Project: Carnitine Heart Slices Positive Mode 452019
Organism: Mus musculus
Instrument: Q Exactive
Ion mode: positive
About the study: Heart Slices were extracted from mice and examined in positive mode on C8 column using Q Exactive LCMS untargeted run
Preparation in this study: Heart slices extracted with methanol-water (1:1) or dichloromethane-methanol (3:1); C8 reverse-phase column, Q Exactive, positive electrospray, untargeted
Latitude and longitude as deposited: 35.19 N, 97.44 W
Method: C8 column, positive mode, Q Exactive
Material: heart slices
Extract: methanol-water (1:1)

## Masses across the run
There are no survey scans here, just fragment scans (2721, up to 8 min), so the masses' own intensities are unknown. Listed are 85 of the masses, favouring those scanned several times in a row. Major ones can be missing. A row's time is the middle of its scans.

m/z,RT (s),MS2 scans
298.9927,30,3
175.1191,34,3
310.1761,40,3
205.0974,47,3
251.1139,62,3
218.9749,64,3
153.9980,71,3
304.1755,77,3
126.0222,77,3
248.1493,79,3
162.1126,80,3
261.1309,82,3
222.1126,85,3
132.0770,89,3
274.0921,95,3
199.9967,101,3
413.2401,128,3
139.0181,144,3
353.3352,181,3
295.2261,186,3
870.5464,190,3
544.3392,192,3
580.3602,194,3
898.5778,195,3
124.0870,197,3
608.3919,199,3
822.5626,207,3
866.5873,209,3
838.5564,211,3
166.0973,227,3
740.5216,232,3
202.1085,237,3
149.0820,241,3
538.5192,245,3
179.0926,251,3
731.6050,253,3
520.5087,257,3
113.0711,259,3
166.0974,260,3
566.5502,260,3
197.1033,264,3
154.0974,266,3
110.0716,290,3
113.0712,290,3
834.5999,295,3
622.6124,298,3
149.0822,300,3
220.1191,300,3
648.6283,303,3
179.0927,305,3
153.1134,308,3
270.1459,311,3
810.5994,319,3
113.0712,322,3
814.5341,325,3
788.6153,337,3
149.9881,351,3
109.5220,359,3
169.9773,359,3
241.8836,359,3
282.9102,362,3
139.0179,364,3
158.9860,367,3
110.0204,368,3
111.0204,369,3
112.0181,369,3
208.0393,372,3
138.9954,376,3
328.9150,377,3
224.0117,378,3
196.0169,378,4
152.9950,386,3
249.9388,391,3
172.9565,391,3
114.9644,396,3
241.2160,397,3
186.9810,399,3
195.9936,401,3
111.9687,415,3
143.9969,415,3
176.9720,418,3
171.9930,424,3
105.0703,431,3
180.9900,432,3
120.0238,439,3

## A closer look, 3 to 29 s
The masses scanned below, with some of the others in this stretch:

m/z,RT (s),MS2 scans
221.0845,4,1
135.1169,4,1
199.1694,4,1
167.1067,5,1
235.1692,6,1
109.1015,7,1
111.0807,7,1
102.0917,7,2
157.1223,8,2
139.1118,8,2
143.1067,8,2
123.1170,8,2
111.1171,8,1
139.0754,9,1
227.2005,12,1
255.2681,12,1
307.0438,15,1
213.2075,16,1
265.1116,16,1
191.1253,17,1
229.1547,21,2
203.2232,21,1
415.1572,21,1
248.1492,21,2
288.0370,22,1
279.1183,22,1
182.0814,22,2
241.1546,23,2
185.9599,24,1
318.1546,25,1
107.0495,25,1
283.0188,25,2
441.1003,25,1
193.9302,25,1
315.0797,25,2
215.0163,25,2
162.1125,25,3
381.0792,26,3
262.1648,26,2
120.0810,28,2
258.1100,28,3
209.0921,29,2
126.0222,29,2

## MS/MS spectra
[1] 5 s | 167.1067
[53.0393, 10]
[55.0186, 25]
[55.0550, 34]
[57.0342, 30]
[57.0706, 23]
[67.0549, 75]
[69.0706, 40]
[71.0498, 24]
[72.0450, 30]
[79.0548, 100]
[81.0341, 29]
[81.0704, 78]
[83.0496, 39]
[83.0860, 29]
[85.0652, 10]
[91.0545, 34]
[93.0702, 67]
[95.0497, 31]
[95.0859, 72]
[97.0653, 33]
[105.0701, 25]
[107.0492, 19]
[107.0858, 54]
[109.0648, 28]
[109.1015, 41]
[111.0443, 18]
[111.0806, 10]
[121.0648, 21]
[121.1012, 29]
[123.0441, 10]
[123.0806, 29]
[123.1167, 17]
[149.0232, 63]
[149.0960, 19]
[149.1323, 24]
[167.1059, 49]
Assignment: Fragments: 81.0704 C6H9+, 79.0548 C6H7+. The ion is C10H15O2+. Confidence 1.00.

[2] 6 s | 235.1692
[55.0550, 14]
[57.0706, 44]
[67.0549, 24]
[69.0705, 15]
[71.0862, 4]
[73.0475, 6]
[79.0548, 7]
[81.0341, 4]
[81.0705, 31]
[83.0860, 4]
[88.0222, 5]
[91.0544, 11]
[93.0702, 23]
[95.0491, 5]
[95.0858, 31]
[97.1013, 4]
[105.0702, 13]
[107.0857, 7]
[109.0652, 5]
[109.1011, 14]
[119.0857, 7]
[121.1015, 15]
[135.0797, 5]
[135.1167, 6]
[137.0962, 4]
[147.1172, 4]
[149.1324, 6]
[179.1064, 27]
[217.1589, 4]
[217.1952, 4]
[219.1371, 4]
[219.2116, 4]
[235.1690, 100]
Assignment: Likely formula C15H22O2 ([M+H]+, ion C15H23O2+). Confidence 0.85.

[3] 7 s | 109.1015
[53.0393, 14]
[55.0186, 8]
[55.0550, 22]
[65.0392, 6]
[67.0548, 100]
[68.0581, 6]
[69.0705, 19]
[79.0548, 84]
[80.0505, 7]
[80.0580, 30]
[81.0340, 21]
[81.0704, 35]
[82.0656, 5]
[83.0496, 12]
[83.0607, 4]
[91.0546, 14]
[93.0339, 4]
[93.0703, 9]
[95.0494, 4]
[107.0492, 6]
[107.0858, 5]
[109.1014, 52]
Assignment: The ion is C8H13+. Confidence 0.93.

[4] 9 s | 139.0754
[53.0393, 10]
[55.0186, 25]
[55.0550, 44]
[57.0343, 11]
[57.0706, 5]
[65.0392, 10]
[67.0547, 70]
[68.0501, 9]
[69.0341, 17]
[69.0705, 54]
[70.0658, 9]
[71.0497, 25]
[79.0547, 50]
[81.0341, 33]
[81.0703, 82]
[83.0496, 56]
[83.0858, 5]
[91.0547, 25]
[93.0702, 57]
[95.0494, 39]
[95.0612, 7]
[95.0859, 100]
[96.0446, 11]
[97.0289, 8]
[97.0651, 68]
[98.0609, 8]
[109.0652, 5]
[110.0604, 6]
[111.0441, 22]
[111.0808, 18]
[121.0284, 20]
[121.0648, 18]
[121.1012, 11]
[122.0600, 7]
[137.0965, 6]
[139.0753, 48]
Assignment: Assigned ions: 95.0859 C7H11+, 81.0703 C6H9+. Likely formula C8H10O2 ([M+H]+, ion C8H11O2+). Confidence 0.97.

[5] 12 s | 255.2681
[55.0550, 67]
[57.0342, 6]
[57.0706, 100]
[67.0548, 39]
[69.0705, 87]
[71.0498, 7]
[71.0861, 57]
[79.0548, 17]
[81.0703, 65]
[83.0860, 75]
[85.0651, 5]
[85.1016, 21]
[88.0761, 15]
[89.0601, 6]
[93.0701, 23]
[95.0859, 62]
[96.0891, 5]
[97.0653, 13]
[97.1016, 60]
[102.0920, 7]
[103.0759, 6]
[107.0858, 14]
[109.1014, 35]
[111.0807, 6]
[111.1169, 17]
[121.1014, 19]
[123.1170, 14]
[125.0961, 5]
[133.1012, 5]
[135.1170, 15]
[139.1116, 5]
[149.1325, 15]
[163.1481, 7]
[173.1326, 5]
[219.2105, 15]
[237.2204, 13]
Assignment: The ion is C17H35O+. Confidence 0.95.

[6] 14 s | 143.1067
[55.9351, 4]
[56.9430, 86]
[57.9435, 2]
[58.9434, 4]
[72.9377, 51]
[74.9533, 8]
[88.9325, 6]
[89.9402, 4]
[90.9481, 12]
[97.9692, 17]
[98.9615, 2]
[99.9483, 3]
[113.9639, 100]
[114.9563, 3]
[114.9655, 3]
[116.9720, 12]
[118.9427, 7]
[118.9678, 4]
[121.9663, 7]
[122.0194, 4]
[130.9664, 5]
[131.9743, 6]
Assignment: Likely inorganic or metal-containing ion. Confidence 0.80.

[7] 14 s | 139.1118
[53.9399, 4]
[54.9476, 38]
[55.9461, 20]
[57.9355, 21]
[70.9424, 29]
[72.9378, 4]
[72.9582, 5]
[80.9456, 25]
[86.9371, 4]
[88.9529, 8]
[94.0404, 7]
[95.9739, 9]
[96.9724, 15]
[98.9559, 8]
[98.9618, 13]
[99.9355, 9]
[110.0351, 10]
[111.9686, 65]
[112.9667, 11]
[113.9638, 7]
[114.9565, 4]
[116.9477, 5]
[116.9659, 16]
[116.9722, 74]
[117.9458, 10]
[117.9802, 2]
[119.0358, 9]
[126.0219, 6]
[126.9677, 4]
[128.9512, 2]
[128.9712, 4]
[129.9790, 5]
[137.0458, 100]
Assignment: Likely inorganic or metal-containing ion. This scan alone may not settle the call. Confidence 0.78.

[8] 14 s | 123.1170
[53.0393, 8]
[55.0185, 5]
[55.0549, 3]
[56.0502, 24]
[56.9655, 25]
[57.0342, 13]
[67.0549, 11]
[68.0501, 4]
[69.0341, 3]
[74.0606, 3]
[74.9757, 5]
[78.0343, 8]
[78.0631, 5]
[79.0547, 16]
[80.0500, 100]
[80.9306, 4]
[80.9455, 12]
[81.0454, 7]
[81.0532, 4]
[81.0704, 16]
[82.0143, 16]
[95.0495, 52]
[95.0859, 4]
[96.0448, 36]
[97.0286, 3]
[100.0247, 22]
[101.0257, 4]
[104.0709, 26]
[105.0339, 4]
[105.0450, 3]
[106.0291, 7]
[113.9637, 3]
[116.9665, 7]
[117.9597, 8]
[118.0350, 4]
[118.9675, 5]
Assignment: The ion is C9H15+. This scan alone may not settle the call.

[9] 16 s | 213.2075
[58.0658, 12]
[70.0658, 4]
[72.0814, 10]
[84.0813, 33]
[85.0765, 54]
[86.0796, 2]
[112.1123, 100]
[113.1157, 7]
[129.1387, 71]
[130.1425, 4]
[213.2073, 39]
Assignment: Fragment formulas: 129.1387 C7H17N2+, 112.1123 C7H14N+, 85.0765 C4H9N2+, 84.0813 C5H10N+, 72.0814 C4H10N+, 58.0658 C3H8N+. The ion is C11H25N4+. Confidence 0.99.

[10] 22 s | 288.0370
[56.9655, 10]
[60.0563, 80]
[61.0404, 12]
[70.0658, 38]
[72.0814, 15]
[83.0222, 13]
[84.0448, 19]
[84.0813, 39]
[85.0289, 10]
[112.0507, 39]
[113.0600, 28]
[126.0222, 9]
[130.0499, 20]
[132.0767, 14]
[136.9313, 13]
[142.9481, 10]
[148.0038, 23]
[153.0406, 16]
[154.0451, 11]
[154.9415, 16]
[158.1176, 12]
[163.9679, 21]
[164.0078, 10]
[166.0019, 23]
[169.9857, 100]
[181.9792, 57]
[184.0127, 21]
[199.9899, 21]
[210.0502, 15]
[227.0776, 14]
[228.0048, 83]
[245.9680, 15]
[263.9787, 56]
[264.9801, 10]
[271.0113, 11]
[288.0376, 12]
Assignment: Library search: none. No confident formula. Losses from the precursor: NH3 to 271.0113. Fragments with one fitting formula: 130.0499 C5H8NO3+, 113.0600 C6H9O2+, 112.0507 C4H6N3O+, 84.0813 C5H10N+, 70.0658 C4H8N+. Commonly read as 84.0813 (lysine or pipecolate immonium), 70.0658 (proline immonium), though other structures fit.

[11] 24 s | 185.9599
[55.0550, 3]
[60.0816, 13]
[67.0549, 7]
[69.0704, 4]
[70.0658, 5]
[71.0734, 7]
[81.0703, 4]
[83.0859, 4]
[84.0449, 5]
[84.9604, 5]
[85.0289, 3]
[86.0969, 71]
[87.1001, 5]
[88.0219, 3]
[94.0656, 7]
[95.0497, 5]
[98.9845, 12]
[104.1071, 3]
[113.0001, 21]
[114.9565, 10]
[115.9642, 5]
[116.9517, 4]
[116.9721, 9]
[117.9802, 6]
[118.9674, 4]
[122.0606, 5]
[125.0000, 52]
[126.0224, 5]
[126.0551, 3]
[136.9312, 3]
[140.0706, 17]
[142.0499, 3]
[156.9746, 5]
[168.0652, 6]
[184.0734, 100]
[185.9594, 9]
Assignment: Likely inorganic or metal-containing ion. This scan alone may not settle the call. Confidence 0.78.

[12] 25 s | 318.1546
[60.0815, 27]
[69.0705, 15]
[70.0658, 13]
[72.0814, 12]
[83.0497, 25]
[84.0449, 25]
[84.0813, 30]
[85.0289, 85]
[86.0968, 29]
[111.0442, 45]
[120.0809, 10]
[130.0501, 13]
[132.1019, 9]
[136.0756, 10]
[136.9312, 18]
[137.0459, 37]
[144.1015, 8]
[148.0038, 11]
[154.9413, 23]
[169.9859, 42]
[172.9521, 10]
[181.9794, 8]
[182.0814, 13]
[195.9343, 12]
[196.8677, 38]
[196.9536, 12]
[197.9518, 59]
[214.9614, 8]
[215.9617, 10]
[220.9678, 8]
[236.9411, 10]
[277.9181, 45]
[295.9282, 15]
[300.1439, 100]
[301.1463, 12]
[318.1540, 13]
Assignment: Assigned product ions: 300.1439 C14H22NO6+, 137.0459 C4H9O5+, 111.0442 C6H7O2+, 85.0289 C4H5O2+. Ion formula probably C14H24NO7+. Confidence 0.69.

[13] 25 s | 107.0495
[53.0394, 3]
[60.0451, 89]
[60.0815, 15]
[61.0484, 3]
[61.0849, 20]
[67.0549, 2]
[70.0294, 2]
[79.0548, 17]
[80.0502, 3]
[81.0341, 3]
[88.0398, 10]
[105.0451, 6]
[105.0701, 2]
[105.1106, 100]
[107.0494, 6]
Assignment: Ion formula probably C7H7O+. May be an in-source fragment. Some main peaks are unassigned, so the spectrum may be mixed.

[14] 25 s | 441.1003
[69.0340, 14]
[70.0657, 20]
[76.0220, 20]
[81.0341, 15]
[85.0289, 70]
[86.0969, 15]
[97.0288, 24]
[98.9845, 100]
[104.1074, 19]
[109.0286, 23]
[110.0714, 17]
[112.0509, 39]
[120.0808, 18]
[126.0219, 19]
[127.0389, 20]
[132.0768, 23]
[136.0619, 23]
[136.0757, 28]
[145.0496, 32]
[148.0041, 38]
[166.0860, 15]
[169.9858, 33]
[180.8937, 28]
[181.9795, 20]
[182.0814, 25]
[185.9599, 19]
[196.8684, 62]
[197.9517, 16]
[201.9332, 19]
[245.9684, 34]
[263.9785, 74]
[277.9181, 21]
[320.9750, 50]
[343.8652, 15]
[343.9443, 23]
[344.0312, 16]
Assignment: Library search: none. No confident formula. Fragments with one fitting formula: 112.0509 C4H6N3O+, 104.1074 C5H14NO+, 97.0288 C5H5O2+, 85.0289 C4H5O2+, 70.0657 C4H8N+. Commonly read as 104.1074 (choline), 70.0657 (proline immonium), though other structures fit.

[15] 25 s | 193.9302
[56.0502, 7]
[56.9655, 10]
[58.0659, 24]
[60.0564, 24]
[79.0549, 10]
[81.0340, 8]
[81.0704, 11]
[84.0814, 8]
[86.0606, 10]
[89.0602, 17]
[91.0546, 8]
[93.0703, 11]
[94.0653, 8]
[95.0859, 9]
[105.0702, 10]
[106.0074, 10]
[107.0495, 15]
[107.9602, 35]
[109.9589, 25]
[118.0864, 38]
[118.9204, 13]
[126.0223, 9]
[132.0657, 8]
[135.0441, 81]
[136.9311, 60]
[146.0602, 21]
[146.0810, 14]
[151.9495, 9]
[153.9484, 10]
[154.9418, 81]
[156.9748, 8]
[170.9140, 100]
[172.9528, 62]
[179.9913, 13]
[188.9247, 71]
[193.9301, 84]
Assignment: Likely iron adduct ion: FeC3H5NO3Cl+. This scan alone may not settle the call. Confidence 0.80.

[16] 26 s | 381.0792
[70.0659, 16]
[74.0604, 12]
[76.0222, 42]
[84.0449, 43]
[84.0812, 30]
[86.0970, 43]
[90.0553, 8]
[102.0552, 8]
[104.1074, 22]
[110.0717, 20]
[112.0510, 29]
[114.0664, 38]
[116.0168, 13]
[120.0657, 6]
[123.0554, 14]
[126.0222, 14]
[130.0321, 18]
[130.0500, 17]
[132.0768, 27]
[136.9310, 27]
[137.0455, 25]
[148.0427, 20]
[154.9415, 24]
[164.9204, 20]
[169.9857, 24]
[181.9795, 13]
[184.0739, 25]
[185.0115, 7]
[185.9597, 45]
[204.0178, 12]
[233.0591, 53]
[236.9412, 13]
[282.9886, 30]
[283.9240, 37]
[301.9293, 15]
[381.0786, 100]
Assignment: Likely inorganic or metal-containing ion. This scan alone may not settle the call. Confidence 0.78.

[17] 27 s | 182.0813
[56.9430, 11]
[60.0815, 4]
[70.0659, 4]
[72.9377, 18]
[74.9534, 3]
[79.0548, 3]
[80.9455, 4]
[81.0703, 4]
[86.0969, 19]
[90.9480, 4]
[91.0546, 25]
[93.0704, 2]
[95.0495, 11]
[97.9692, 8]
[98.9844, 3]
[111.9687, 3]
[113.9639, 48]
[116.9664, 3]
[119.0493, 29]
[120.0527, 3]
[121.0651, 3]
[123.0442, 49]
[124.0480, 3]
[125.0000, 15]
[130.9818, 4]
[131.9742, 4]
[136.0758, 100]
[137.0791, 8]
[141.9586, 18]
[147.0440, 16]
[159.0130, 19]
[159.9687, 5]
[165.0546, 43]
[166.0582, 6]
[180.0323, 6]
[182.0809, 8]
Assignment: Tyrosine, NC(Cc1ccc(O)cc1)C(=O)O; C9H11NO3, [M+H]+. No standard was run. Confidence 0.91.
Candidates for C9H11NO3 [M+H]+, with the chance of each: Tyrosine, NC(Cc1ccc(O)cc1)C(=O)O 0.91 | not listed 0.09

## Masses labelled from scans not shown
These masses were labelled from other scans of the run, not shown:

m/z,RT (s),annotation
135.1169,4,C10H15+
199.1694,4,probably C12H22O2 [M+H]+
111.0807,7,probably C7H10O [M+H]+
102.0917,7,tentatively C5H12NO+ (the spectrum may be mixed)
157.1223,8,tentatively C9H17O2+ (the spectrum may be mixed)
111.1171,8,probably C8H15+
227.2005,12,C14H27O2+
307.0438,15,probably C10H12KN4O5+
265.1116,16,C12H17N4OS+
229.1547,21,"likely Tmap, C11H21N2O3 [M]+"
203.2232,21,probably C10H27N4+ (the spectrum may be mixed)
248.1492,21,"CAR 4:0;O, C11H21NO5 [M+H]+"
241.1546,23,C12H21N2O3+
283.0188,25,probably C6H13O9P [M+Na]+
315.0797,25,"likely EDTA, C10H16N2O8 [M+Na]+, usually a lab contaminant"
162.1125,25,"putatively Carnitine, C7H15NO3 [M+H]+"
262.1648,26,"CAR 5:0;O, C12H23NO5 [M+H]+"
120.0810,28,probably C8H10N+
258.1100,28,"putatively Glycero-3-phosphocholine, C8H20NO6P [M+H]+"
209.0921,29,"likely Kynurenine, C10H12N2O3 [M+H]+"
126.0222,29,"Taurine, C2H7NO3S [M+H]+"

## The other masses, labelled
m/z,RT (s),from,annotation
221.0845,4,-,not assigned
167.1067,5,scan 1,C10H15O2+
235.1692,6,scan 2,probably C15H22O2 [M+H]+
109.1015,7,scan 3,C8H13+
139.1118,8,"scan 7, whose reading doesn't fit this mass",not assigned
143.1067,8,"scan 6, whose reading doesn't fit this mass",not assigned
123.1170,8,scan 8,probably C9H15+
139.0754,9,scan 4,probably C8H10O2 [M+H]+
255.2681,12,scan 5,C17H35O+
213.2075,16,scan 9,C11H25N4+
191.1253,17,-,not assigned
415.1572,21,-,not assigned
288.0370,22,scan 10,not assigned
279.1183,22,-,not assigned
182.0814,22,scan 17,"Tyrosine, C9H11NO3 [M+H]+"
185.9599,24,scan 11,probably an inorganic or metal-containing ion
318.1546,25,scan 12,tentatively C14H24NO7+
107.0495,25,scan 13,tentatively C7H7O+ (the spectrum may be mixed)
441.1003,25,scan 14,not assigned
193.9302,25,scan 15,probably an iron adduct ion
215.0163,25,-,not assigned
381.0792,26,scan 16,probably an inorganic or metal-containing ion